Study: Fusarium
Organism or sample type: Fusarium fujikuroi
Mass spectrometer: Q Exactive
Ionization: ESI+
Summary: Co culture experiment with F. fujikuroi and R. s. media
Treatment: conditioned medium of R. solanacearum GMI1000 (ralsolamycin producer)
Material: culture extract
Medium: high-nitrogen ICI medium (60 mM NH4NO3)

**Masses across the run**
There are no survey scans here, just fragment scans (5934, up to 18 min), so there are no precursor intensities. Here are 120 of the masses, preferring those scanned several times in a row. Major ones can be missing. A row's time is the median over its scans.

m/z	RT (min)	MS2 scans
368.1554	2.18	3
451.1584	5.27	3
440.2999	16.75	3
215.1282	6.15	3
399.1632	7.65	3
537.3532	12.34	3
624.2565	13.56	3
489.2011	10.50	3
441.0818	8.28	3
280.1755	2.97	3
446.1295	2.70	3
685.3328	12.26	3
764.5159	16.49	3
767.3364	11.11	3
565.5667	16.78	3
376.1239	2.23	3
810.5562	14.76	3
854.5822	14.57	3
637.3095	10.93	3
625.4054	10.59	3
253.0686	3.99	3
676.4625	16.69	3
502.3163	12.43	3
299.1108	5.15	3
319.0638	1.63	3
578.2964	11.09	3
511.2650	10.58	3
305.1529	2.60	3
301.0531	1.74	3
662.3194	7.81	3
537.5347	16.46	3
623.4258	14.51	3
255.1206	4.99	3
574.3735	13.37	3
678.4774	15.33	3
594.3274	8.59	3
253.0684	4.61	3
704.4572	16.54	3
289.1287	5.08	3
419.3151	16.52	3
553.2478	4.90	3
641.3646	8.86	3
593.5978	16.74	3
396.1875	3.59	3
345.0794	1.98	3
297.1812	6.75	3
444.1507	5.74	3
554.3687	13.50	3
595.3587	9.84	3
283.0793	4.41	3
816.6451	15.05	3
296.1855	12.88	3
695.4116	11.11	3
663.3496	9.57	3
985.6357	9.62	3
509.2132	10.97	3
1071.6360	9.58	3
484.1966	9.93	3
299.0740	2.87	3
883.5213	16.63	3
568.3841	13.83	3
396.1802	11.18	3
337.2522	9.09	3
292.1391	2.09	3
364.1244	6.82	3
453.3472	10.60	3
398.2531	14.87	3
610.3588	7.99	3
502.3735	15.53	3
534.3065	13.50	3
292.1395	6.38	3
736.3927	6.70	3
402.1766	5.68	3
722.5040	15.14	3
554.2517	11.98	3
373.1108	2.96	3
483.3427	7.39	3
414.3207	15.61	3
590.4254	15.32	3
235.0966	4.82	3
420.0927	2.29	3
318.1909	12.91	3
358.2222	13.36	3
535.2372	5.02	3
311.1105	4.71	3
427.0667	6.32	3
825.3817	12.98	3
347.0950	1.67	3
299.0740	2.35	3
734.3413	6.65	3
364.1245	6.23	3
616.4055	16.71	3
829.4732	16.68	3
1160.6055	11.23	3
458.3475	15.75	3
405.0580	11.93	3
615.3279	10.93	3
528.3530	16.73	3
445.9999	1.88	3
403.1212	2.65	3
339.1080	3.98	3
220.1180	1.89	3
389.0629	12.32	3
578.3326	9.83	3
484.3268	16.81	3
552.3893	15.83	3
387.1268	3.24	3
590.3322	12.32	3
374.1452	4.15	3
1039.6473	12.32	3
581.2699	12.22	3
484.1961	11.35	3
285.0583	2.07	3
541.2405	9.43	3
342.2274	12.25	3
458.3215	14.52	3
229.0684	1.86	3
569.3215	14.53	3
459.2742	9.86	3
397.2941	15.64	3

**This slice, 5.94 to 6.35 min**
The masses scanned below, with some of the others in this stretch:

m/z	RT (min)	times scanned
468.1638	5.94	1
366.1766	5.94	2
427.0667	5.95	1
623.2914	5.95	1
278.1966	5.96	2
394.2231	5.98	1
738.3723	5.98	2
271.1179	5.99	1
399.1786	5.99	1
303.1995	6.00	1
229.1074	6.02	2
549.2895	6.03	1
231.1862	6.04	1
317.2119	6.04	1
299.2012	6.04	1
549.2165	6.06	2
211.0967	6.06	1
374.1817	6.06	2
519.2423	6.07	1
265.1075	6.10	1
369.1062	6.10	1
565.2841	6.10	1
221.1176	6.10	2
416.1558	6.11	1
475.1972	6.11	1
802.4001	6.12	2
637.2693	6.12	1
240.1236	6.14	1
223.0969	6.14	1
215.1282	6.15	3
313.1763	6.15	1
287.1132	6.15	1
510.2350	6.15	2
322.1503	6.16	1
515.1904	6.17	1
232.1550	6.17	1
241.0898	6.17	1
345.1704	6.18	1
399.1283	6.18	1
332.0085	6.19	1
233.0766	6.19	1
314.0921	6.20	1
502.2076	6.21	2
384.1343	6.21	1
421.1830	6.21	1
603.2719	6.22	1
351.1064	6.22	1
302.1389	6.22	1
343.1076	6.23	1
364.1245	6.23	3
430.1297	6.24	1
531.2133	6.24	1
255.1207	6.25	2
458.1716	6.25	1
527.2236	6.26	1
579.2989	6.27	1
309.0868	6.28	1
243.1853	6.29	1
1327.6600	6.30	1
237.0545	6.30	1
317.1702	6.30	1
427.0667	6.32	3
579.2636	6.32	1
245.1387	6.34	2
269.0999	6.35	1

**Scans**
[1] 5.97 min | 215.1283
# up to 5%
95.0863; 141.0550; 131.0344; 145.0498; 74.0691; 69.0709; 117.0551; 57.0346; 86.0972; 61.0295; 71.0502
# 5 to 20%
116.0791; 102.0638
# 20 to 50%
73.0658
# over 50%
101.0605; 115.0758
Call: Tentative composition C11H19O4+.
Fragment ions:
  115.0758 C6H11O2+
  101.0605 C5H9O2+
  73.0658 C4H9O+

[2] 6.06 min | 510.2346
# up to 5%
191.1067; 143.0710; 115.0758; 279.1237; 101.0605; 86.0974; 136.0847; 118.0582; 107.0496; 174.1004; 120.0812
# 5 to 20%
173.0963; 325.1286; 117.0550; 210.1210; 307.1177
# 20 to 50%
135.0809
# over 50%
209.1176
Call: Likely formula C25H32O10 ([M+NH4]+, ion C25H36NO10+). Likely class: Benzene and substituted derivatives.
Fragment ions:
  325.1286 C16H21O7+
  307.1177 C16H19O6+
  209.1176 C12H17O3+
  191.1067 C12H15O2+
  173.0963 C12H13O+
  135.0809 C9H11O+
  117.0550 C5H9O3+

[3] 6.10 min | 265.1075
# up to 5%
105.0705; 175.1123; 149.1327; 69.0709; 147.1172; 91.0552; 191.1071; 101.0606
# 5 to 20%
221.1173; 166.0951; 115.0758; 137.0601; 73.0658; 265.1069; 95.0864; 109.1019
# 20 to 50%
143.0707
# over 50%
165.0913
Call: Tentative composition C14H17O5+.
Fragment ions:
  265.1069 precursor
  221.1173 C13H17O3+
  175.1123 C12H15O+
  165.0913 C10H13O2+
  149.1327 C11H17+
  137.0601 C8H9O2+
  115.0758 C6H11O2+
  109.1019 C8H13+
  105.0705 C8H9+
  95.0864 C7H11+
  73.0658 C4H9O+
  69.0709 C5H9+

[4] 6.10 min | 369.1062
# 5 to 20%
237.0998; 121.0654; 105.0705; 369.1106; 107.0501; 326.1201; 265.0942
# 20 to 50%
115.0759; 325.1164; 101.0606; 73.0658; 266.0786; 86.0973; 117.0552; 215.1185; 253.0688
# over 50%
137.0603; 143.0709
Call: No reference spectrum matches. Formula: undetermined. Fragments with one fitting formula: 121.0654 C8H9O+, 117.0552 C5H9O3+, 115.0759 C6H11O2+, 107.0501 C7H7O+, 105.0705 C8H9+, 101.0606 C5H9O2+, 86.0973 C5H12N+.

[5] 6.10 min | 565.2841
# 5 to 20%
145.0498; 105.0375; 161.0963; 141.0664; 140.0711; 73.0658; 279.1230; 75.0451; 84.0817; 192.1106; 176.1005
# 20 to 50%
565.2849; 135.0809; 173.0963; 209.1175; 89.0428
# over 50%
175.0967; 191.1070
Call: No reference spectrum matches. Formula: undetermined. Fragments with one fitting formula: 141.0664 C6H9N2O2+, 140.0711 C7H10NO2+, 135.0809 C9H11O+, 84.0817 C5H10N+.

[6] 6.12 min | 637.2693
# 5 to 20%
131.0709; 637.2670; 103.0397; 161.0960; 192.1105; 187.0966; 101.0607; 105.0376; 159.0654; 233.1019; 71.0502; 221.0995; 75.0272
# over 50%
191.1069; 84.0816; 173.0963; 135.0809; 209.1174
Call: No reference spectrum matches. Formula: undetermined. Fragments with one fitting formula: 135.0809 C9H11O+, 131.0709 C6H11O3+, 103.0397 C4H7O3+, 101.0607 C5H9O2+, 84.0816 C5H10N+.

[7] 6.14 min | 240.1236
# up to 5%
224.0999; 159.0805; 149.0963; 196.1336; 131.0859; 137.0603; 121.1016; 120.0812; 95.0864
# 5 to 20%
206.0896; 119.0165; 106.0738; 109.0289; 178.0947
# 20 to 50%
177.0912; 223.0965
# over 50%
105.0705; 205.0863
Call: Likely formula C12H14O4 ([M+NH4]+, ion C12H18NO4+).
Fragment ions:
  223.0965 C12H15O4+
  205.0863 C12H13O3+
  177.0912 C11H13O2+
  109.0289 C6H5O2+
  105.0705 C8H9+

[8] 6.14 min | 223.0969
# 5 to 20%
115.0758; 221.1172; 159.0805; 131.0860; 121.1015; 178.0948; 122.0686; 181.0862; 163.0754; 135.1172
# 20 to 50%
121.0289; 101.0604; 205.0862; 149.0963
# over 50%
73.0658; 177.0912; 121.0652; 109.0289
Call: Likely formula C12H14O4 ([M+H]+, ion C12H15O4+).
Fragment ions:
  205.0862 C12H13O3+
  181.0862 C10H13O3+
  177.0912 C11H13O2+
  163.0754 C10H11O2+
  159.0805 C11H11O+
  149.0963 C10H13O+
  135.1172 C10H15+
  131.0860 C10H11+
  121.1015 C9H13+
  121.0652 C8H9O+
  121.0289 C7H5O2+
  115.0758 C6H11O2+
  109.0289 C6H5O2+
  101.0604 C5H9O2+
  73.0658 C4H9O+

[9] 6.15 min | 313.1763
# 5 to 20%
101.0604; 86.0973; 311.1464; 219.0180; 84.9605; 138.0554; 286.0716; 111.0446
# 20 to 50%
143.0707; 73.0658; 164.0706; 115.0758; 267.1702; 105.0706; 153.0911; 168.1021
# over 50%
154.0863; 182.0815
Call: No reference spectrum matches. Ranked ion formulas (unconfirmed): C15H25N2O5+ 0.57. The first would be C15H24N2O5 as [M+H]+. Under C15H25N2O5+: assigned product ions: 267.1702 C14H23N2O3+, 182.0815 C9H12NO3+, 168.1021 C9H14NO2+, 164.0706 C9H10NO2+, 154.0863 C8H12NO2+, 153.0911 C9H13O2+, 138.0554 C7H8NO2+, 115.0758 C6H11O2+, 111.0446 C6H7O2+, 105.0706 C8H9+, 101.0604 C5H9O2+, 86.0973 C5H12N+, 73.0658 C4H9O+.

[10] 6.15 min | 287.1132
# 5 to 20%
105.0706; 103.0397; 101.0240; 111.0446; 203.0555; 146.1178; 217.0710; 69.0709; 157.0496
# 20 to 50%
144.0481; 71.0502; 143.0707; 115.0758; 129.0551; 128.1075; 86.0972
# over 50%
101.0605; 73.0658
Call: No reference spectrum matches. Formula: undetermined. Fragments with one fitting formula: 129.0551 C6H9O3+, 128.1075 C7H14NO+, 115.0758 C6H11O2+, 111.0446 C6H7O2+, 105.0706 C8H9+, 103.0397 C4H7O3+, 101.0605 C5H9O2+, 101.0240 C4H5O3+, 86.0972 C5H12N+.

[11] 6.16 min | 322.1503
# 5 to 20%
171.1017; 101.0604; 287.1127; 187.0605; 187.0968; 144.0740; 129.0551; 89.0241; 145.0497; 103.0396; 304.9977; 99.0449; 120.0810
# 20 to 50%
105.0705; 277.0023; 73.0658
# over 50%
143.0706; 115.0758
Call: Tentative composition C13H24NO8+.
Fragment ions:
  287.1127 C13H19O7+
  187.0968 C9H15O4+
  187.0605 C8H11O5+
  171.1017 C9H15O3+
  145.0497 C6H9O4+
  129.0551 C6H9O3+
  115.0758 C6H11O2+
  105.0705 C8H9+
  103.0396 C4H7O3+
  101.0604 C5H9O2+
  99.0449 C5H7O2+
  89.0241 C3H5O3+
  73.0658 C4H9O+

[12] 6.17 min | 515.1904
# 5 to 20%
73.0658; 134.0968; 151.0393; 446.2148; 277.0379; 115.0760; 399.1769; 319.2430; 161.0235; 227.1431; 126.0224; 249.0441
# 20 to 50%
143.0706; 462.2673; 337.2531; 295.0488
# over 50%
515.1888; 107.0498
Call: Elutes with scan 2, and together they fit one molecule, C25H32O10, as [M+NH4]+ there and [M+Na]+ here. Without that clue: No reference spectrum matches. Formula: undetermined. Fragments with one fitting formula: 134.0968 C9H12N+, 115.0760 C6H11O2+, 107.0498 C7H7O+.

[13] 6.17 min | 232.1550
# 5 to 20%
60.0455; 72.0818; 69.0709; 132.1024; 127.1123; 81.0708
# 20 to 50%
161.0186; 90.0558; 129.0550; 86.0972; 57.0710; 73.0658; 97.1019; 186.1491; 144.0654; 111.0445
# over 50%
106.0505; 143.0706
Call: Tentative composition C11H22NO4+.
Fragment ions:
  186.1491 C10H20NO2+
  144.0654 C6H10NO3+
  132.1024 C6H14NO2+
  129.0550 C6H9O3+
  127.1123 C8H15O+
  111.0445 C6H7O2+
  106.0505 C3H8NO3+
  97.1019 C7H13+
  90.0558 C3H8NO2+
  86.0972 C5H12N+
  81.0708 C6H9+
  73.0658 C4H9O+
  72.0818 C4H10N+
  69.0709 C5H9+
  60.0455 C2H6NO+
  57.0710 C4H9+

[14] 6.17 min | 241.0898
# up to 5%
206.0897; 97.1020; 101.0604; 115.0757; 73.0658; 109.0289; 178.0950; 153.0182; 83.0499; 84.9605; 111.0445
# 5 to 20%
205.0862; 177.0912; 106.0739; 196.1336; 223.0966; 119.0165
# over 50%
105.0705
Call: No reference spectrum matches. Ranked ion formulas (unconfirmed): C12H17O3S+ 0.23. Fragments with one fitting formula: 105.0705 C8H9+.

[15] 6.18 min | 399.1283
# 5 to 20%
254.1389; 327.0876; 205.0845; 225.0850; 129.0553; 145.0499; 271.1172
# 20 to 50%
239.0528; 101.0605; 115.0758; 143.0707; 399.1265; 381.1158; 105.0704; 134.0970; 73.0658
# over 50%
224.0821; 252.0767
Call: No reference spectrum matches. Formula: undetermined. Fragments with one fitting formula: 134.0970 C9H12N+, 129.0553 C6H9O3+, 115.0758 C6H11O2+, 105.0704 C8H9+, 101.0605 C5H9O2+.

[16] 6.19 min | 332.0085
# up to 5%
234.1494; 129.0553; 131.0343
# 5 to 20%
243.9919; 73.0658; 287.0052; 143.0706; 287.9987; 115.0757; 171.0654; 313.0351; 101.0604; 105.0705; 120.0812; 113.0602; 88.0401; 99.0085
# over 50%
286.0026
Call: Tentative composition C13H12Cl2NO5+.

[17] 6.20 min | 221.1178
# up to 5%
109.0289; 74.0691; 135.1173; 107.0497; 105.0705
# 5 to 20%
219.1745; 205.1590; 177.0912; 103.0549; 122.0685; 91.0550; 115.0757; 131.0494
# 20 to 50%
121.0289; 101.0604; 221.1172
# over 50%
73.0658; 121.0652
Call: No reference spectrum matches. Formula: undetermined. Fragments with one fitting formula: 121.0652 C8H9O+, 115.0757 C6H11O2+, 103.0549 C8H7+, 101.0604 C5H9O2+, 91.0550 C7H7+.

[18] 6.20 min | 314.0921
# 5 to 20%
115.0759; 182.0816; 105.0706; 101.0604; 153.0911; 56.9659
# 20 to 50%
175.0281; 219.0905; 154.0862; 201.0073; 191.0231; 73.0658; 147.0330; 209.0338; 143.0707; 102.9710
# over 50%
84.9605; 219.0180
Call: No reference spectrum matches. Formula: undetermined. Fragments with one fitting formula: 115.0759 C6H11O2+, 105.0706 C8H9+, 101.0604 C5H9O2+.

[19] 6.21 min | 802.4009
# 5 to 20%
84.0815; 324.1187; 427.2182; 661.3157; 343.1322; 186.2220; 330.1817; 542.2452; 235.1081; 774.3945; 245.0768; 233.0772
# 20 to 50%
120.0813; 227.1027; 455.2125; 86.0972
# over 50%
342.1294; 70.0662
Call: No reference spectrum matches. Formula: undetermined. Fragments with one fitting formula: 120.0813 C8H10N+, 86.0972 C5H12N+, 84.0815 C5H10N+.

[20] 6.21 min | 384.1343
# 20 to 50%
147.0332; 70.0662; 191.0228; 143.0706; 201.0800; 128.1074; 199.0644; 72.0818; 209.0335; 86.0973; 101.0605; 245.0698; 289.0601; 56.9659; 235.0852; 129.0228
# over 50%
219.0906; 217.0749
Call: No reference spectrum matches. Formula: undetermined. Fragments with one fitting formula: 128.1074 C7H14NO+, 101.0605 C5H9O2+, 86.0973 C5H12N+.

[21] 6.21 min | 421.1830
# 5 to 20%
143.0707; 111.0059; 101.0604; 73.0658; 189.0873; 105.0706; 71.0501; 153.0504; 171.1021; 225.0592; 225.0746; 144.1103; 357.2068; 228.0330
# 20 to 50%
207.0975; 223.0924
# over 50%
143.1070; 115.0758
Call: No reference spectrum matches. Formula: undetermined. Fragments with one fitting formula: 171.1021 C9H15O3+, 143.1070 C8H15O2+, 115.0758 C6H11O2+, 105.0706 C8H9+, 101.0604 C5H9O2+.

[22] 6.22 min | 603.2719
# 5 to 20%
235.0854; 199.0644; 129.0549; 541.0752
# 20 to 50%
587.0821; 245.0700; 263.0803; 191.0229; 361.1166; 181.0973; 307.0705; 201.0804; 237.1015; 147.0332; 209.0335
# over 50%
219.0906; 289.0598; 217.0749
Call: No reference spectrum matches. Formula: undetermined. Fragments with one fitting formula: 129.0549 C6H9O3+.

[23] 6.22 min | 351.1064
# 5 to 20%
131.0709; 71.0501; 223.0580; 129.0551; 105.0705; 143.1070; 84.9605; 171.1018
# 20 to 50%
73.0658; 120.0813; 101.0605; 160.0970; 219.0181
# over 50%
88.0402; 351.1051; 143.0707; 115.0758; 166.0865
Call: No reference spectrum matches. Ranked ion formulas (unconfirmed): C11H20N4O7P+ 0.18. Fragments with one fitting formula: 143.1070 C8H15O2+, 131.0709 C6H11O3+, 129.0551 C6H9O3+, 120.0813 C8H10N+, 115.0758 C6H11O2+, 105.0705 C8H9+, 101.0605 C5H9O2+, 88.0402 C3H6NO2+.

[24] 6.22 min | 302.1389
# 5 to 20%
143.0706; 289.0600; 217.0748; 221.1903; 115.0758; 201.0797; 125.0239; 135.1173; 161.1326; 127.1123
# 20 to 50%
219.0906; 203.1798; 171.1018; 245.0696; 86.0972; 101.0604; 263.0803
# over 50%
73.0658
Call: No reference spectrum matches. Formula: undetermined. Fragments with one fitting formula: 161.1326 C12H17+, 135.1173 C10H15+, 127.1123 C8H15O+, 125.0239 C6H5O3+, 115.0758 C6H11O2+, 101.0604 C5H9O2+, 86.0972 C5H12N+.

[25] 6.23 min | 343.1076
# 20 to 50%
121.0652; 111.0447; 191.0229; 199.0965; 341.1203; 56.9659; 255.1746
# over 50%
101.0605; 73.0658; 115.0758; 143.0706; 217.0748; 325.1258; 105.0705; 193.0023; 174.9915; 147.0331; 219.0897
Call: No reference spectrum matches. Formula: undetermined. Fragments with one fitting formula: 121.0652 C8H9O+, 115.0758 C6H11O2+, 111.0447 C6H7O2+, 105.0705 C8H9+, 101.0605 C5H9O2+.

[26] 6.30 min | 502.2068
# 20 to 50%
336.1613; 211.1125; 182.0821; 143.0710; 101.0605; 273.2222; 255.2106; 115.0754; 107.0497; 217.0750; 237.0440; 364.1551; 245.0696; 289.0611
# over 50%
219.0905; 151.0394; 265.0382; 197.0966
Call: Likely formula C26H31NO9 ([M+H]+, ion C26H32NO9+). A better scan would help confirm this.
Fragment ions:
  364.1551 C22H22NO4+
  336.1613 C21H22NO3+
  255.2106 C19H27+
  245.0696 C13H11NO4+•
  219.0905 C12H13NO3+•
  217.0750 C12H11NO3+•
  211.1125 C15H15O+
  197.0966 C14H13O+
  182.0821 C9H12NO3+
  151.0394 C8H7O3+
  115.0754 C6H11O2+
  107.0497 C7H7O+
  101.0605 C5H9O2+

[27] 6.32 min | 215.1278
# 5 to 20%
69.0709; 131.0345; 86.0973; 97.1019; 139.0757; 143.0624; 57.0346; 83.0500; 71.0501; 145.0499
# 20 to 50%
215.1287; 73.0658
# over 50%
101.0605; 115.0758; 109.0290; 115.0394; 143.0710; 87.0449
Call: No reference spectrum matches. Formula: undetermined. Mass differences fit C6H10O4 to 69.0709. Fragments with one fitting formula: 131.0345 C5H7O4+, 115.0758 C6H11O2+, 115.0394 C5H7O3+, 101.0605 C5H9O2+, 97.1019 C7H13+, 87.0449 C4H7O2+, 86.0973 C5H12N+, 83.0500 C5H7O+.

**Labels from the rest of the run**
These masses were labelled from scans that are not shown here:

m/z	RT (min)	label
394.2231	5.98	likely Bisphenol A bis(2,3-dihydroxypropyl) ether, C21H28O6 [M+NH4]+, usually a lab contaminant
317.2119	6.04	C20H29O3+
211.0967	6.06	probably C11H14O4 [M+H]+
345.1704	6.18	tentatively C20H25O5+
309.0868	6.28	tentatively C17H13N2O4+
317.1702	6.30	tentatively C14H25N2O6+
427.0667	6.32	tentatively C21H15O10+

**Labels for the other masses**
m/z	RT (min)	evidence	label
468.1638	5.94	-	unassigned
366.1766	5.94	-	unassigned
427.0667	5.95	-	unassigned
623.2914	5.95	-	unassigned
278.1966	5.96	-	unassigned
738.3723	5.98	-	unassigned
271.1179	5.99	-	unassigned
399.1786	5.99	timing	probably [M+Na]+ of the molecule that gives 394.2231 (likely Bisphenol A bis(2,3-dihydroxypropyl) ether), usually a lab contaminant
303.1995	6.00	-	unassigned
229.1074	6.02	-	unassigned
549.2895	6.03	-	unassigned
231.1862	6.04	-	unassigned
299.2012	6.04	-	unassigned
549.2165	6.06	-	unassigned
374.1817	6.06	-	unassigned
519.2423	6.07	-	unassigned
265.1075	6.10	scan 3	tentatively C14H17O5+
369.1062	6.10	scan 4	unassigned
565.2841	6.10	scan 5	unassigned
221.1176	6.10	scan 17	unassigned
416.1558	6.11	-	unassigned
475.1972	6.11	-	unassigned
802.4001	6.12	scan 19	unassigned
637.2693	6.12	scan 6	unassigned
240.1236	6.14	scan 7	probably C12H14O4 [M+NH4]+
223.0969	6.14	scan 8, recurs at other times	probably C12H14O4 [M+H]+ (perhaps background, or a peak's tail)
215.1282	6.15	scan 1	tentatively C11H19O4+
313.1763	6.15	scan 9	unassigned
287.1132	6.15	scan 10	unassigned
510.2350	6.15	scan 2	probably C25H32O10 [M+NH4]+
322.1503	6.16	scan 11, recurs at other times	tentatively C13H24NO8+ (perhaps background, or a peak's tail)
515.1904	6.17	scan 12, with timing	probably [M+Na]+ of the molecule that gives 510.2350 (C25H32O10)
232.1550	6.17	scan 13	tentatively C11H22NO4+
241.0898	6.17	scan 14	unassigned
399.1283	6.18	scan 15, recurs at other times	unassigned (perhaps background, or a peak's tail)
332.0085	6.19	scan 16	tentatively C13H12Cl2NO5+
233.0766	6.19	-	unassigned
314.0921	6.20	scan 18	unassigned
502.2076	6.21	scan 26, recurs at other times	probably C26H31NO9 [M+H]+ (perhaps background, or a peak's tail)
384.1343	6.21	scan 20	unassigned
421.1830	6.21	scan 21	unassigned
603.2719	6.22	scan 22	unassigned
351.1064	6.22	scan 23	unassigned
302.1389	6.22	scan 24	unassigned
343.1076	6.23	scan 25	unassigned
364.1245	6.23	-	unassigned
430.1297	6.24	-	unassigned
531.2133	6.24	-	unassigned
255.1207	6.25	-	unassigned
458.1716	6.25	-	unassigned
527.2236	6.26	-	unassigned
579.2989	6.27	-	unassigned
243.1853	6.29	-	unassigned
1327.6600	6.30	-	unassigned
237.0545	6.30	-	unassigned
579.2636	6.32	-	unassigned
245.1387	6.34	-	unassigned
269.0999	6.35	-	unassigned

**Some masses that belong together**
- At 5.98 min, 2 masses probably come from one molecule, likely Bisphenol A bis(2,3-dihydroxypropyl) ether (C21H28O6), usually a lab contaminant: 394.2231 [M+NH4]+ and 399.1786 [M+Na]+.
- At 6.15 min, 2 masses probably come from one molecule, C25H32O10: 510.2350 [M+NH4]+ and 515.1904 [M+Na]+.